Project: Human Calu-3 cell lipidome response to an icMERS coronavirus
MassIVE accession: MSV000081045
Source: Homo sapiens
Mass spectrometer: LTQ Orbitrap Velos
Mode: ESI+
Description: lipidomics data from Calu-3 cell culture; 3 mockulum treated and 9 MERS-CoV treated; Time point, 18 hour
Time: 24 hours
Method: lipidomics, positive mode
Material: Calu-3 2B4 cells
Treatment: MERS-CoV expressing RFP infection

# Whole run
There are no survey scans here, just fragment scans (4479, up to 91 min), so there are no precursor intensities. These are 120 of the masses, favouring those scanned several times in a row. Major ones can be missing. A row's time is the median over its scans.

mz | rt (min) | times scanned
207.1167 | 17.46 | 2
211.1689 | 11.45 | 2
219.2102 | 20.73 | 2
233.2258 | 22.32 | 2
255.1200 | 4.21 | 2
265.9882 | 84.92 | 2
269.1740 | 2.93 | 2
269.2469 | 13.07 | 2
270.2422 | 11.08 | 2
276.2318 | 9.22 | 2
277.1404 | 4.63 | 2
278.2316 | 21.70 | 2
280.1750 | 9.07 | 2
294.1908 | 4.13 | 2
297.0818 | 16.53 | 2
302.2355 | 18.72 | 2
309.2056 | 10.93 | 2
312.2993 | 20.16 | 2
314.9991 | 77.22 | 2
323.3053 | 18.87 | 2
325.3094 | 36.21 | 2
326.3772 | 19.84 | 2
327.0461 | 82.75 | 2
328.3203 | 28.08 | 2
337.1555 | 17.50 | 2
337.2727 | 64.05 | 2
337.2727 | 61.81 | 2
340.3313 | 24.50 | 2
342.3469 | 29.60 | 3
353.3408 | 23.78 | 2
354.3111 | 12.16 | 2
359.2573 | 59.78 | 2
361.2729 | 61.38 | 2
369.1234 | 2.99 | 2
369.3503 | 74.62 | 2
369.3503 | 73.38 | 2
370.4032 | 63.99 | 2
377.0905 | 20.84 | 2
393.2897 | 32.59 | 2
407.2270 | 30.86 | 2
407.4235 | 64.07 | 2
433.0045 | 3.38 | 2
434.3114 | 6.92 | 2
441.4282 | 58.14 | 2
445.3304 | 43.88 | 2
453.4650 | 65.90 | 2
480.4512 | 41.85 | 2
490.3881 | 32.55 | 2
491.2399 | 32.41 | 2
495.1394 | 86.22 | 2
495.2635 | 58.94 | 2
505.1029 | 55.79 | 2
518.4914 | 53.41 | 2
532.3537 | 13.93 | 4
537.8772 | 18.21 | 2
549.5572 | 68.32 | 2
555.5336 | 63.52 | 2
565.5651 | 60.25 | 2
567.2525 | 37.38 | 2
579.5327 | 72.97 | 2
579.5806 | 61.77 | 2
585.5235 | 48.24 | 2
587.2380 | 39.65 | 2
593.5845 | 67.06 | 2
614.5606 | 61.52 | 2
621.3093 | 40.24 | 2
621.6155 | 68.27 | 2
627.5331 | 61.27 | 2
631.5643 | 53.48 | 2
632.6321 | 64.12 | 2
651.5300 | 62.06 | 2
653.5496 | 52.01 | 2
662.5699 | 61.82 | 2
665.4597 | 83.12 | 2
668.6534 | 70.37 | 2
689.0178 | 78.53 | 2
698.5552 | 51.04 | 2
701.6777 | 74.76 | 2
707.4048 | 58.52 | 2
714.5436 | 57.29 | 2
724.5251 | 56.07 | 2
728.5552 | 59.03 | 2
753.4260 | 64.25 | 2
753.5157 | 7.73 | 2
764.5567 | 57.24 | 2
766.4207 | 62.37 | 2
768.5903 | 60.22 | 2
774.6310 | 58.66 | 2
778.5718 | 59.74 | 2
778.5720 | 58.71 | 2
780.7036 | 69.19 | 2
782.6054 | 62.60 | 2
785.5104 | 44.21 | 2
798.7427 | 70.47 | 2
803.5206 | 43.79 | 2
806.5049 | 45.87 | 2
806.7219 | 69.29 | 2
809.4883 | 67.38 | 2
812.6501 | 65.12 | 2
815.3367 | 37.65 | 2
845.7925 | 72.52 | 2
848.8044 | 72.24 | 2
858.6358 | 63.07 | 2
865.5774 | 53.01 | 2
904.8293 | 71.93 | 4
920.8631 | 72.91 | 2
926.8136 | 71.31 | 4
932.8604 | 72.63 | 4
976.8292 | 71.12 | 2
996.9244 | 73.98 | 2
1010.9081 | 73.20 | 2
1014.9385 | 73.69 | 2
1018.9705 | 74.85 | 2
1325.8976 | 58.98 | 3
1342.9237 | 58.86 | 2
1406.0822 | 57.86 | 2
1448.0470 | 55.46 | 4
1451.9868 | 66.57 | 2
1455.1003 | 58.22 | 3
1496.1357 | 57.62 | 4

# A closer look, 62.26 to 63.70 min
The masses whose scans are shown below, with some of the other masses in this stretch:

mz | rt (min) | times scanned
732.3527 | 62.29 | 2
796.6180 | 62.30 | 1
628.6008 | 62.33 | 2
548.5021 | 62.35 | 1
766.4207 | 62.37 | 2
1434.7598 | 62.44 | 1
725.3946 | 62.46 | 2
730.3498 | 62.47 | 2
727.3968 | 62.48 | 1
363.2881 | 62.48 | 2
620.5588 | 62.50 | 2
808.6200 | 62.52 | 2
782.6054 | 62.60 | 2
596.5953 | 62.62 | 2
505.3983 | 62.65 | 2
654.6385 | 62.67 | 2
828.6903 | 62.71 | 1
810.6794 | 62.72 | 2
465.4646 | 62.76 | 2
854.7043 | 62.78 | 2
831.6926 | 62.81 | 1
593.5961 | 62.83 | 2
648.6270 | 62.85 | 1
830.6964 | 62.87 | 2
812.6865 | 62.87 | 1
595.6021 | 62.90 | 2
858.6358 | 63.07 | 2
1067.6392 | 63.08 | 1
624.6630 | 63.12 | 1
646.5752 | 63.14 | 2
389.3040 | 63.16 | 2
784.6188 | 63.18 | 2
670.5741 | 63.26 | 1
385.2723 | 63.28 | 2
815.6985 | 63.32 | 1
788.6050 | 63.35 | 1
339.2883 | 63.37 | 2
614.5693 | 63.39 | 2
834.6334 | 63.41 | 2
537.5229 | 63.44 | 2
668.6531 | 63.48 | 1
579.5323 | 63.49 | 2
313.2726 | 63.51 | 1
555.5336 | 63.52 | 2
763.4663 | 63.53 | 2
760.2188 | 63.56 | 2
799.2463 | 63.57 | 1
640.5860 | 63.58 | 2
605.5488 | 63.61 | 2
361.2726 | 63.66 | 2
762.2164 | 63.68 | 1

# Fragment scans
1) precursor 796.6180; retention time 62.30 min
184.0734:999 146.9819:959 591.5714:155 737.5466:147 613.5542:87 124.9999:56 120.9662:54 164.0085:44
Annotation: Ion formula probably C44H88NNaO7P+. Class: Glycerophospholipids.
Fragment ions:
146.9819: C2H5NaO4P+
164.0085: C2H8NNaO4P+
737.5466: C41H79NaO7P+

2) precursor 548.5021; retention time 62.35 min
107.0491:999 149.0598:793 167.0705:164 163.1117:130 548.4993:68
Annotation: Likely Irganox 1076, CCCCCCCCCCCCCCCCCCOC(=O)CCc1cc(C(C)(C)C)c(O)c(C(C)(C)C)c1 or a close isomer (C35H62O3, [M+NH4]+).
Fragment ions:
107.0491: C7H7O+
149.0598: C9H9O2+
163.1117: C11H15O+
167.0705: C9H11O3+
548.4993: precursor

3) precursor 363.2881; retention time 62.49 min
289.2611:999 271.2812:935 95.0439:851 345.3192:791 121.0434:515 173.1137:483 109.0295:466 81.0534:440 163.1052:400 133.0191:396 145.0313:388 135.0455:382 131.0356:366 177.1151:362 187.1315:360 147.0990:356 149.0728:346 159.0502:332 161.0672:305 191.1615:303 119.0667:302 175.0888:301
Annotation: The ion is C23H39O3+. This scan alone may not settle the call. Some main peaks are unassigned, so the spectrum may be mixed.

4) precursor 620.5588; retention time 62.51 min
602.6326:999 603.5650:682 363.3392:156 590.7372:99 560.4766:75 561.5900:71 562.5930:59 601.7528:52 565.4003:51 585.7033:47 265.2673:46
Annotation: Ion formula probably C39H74NO4+.

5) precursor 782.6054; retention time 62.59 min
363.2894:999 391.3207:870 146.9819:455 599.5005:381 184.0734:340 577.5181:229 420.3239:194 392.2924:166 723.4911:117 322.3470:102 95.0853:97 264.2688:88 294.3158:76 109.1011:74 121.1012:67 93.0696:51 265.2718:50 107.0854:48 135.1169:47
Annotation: Ion formula probably C45H85NO7P+.
Fragment ions:
93.0696: C7H9+
95.0853: C7H11+
107.0854: C8H11+
109.1011: C8H13+
121.1012: C9H13+
135.1169: C10H15+
184.0734: C5H15NO4P+
264.2688: C18H34N+
294.3158: C20H40N+
322.3470: C22H44N+
363.2894: C23H39O3+
391.3207: C25H43O3+
392.2924: C20H43NO4P+
420.3239: C22H47NO4P+
577.5181: C37H69O4+

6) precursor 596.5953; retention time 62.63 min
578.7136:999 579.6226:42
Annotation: The ion is C38H78NO3+. This scan alone may not settle the call. Some main peaks are unassigned, so the spectrum may be mixed.

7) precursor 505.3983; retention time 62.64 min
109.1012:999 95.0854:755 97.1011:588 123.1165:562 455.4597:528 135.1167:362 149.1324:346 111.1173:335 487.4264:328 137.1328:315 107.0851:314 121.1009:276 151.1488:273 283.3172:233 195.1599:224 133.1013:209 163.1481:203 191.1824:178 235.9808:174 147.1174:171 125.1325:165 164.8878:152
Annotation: Ion formula probably C30H53N2O4+. This scan alone may not settle the call.
Fragment ions:
95.0854: C7H11+
97.1011: C7H13+
107.0851: C8H11+
109.1012: C8H13+
111.1173: C8H15+
121.1009: C9H13+
123.1165: C9H15+
125.1325: C9H17+
133.1013: C10H13+
135.1167: C10H15+
137.1328: C10H17+
147.1174: C11H15+
149.1324: C11H17+
151.1488: C11H19+
163.1481: C12H19+

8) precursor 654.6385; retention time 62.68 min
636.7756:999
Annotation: The ion is C41H84NO4+. This scan alone may not settle the call. Some main peaks are unassigned, so the spectrum may be mixed.

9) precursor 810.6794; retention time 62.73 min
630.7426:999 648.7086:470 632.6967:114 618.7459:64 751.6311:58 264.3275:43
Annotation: The ion is C48H92NO8+. This scan alone may not settle the call. Some main peaks are unassigned, so the spectrum may be mixed.

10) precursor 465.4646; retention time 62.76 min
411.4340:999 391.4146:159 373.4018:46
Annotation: Ion formula probably C31H61O2+. Another ion of the same compound would help confirm this.

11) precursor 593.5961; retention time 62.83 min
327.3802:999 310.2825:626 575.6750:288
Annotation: Ion formula probably C38H77N2O2+. This scan alone may not settle the call. Some main peaks are unassigned, so the spectrum may be mixed.

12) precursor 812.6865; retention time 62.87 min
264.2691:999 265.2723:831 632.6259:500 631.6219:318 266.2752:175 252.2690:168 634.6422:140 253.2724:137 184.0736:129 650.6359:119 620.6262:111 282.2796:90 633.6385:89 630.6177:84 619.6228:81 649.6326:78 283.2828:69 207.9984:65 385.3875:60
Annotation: Tentatively the lipid PC O-40:1 (C48H96NO7P, [M+H-H2O]+). Another ion of the same compound would help confirm this.
Fragment ions:
184.0736: C5H15NO4P+
252.2690: C17H34N+
264.2691: C18H34N+
282.2796: C18H36NO+
630.6177: C42H80NO2+

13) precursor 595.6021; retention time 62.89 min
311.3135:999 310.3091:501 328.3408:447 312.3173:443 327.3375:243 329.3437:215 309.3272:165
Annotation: Ion formula probably C38H77N2O2+. The selected precursor is its M+2 isotope peak.

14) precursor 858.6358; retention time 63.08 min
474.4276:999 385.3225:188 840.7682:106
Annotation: The ion is C51H89NO7P+. This scan alone may not settle the call.

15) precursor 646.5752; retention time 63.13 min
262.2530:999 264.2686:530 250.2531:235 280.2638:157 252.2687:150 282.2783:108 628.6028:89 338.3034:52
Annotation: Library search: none. Candidate ion formulas, none certain: C41H76NO4+ 0.88. If C41H76NO4+: assigned ions: 282.2783 C18H36NO+, 280.2638 C18H34NO+, 264.2686 C18H34N+, 262.2530 C18H32N+, 252.2687 C17H34N+, 250.2531 C17H32N+.

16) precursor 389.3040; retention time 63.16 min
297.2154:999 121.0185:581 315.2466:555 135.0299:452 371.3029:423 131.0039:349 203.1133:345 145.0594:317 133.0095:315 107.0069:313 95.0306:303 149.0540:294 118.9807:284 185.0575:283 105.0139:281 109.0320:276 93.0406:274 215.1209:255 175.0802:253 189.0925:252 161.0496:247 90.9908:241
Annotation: The ion is C25H41O3+. This scan alone may not settle the call. Some main peaks are unassigned, so the spectrum may be mixed.

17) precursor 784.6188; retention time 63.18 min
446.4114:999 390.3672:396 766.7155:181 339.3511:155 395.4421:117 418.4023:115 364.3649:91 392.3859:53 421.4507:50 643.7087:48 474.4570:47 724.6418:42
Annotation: Lipid PE O-40:3 (C45H86NO7P, [M+H]+); chains and positions are not fixed. This scan alone may not settle the call.

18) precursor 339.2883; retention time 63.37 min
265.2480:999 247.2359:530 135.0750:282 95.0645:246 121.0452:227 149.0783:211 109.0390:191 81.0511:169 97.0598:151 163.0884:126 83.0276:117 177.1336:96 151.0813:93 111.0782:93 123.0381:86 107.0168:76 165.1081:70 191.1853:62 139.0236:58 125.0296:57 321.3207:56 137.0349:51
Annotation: Ion formula probably C21H39O3+. This scan alone may not settle the call. Some main peaks are unassigned, so the spectrum may be mixed.

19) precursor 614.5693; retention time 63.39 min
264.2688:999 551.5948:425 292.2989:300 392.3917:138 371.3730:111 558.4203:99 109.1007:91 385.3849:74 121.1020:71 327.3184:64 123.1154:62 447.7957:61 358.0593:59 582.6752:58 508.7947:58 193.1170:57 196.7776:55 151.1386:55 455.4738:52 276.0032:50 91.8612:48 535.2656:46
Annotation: The ion is C37H76NO5+. This scan alone may not settle the call.
Fragment ions:
109.1007: C8H13+
121.1020: C9H13+
264.2688: C18H34N+

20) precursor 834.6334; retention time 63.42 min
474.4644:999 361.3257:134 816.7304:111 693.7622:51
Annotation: The ion is C49H89NO7P+. This scan alone may not settle the call.

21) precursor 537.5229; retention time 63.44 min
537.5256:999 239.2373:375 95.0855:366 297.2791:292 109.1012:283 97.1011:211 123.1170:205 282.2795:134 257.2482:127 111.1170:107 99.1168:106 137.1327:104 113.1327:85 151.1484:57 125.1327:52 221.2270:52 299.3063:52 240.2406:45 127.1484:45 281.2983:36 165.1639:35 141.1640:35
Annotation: Ion formula probably C35H69O3+. Another ion of the same compound would help confirm this.
Fragment ions:
95.0855: C7H11+
97.1011: C7H13+
99.1168: C7H15+
109.1012: C8H13+
111.1170: C8H15+
113.1327: C8H17+
123.1170: C9H15+
125.1327: C9H17+
127.1484: C9H19+
137.1327: C10H17+
141.1640: C10H21+
151.1484: C11H19+
165.1639: C12H21+
221.2270: C16H29+
239.2373: C16H31O+
257.2482: C16H33O2+
297.2791: C19H37O2+
537.5256: precursor

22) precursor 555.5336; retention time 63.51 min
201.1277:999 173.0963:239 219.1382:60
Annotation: Ion formula probably C35H71O4+. This scan alone may not settle the call.

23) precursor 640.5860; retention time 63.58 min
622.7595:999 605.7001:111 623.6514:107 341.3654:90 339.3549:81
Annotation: Ion formula probably C39H78NO5+. This scan alone may not settle the call. Some main peaks are unassigned, so the spectrum may be mixed.

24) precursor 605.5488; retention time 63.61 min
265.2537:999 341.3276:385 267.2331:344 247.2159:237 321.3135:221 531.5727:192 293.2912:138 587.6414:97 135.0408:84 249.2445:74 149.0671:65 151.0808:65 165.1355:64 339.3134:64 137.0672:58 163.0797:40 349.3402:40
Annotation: Ion formula probably C39H73O4+.
Fragment ions:
265.2537: C18H33O+
267.2331: C17H31O2+

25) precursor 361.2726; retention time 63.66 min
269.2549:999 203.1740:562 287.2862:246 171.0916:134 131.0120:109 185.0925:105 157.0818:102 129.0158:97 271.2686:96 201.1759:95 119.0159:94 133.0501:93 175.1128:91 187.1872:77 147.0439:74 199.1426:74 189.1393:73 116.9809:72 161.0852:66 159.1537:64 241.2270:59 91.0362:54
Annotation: Ion formula probably C23H37O3+. Some main peaks are unassigned, so the spectrum may be mixed.

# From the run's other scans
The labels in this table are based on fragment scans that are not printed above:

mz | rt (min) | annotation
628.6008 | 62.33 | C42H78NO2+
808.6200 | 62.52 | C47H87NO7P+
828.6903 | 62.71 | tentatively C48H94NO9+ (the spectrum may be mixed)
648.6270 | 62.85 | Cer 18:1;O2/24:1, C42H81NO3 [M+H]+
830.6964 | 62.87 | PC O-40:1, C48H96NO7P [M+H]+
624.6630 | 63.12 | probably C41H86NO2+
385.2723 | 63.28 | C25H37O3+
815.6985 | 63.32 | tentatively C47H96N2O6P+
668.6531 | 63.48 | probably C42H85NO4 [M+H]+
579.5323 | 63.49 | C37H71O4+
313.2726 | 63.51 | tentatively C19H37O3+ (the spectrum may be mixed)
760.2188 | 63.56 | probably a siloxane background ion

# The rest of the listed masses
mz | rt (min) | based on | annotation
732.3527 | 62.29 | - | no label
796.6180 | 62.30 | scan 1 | tentatively C44H88NNaO7P+
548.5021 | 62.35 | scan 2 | likely Irganox 1076 or an isomer, C35H62O3 [M+NH4]+, usually a lab contaminant
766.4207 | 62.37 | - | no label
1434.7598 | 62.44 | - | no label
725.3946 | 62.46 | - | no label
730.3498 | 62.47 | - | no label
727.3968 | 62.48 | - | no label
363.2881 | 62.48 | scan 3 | probably C23H39O3+ (the spectrum may be mixed)
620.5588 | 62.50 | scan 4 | tentatively C39H74NO4+
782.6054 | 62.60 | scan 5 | tentatively C45H85NO7P+
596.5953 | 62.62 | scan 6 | probably C38H78NO3+ (the spectrum may be mixed)
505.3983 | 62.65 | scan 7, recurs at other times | tentatively C30H53N2O4+ (perhaps background, or a peak's tail)
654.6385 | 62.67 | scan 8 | probably C41H84NO4+ (the spectrum may be mixed)
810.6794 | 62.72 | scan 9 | probably C48H92NO8+ (the spectrum may be mixed)
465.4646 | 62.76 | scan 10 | tentatively C31H61O2+
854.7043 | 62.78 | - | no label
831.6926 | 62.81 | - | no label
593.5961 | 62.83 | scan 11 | tentatively C38H77N2O2+ (the spectrum may be mixed)
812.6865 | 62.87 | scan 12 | tentatively PC O-40:1, C48H96NO7P [M+H-H2O]+
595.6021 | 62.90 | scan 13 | perhaps an isotope peak of C38H77N2O2+
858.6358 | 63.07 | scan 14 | probably C51H89NO7P+
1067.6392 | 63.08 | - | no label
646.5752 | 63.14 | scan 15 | no label
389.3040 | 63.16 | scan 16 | probably C25H41O3+ (the spectrum may be mixed)
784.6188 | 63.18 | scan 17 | likely PE O-40:3, C45H86NO7P [M+H]+
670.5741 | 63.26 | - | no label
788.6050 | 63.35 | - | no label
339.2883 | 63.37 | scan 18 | tentatively C21H39O3+ (the spectrum may be mixed)
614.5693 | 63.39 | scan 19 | probably C37H76NO5+
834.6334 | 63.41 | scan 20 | probably C49H89NO7P+
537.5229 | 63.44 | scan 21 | tentatively C35H69O3+
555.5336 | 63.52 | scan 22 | tentatively C35H71O4+
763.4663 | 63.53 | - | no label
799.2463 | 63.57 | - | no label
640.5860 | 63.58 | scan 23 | tentatively C39H78NO5+ (the spectrum may be mixed)
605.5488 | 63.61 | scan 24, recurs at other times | tentatively C39H73O4+ (perhaps background, or a peak's tail)
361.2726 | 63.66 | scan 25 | tentatively C23H37O3+ (the spectrum may be mixed)
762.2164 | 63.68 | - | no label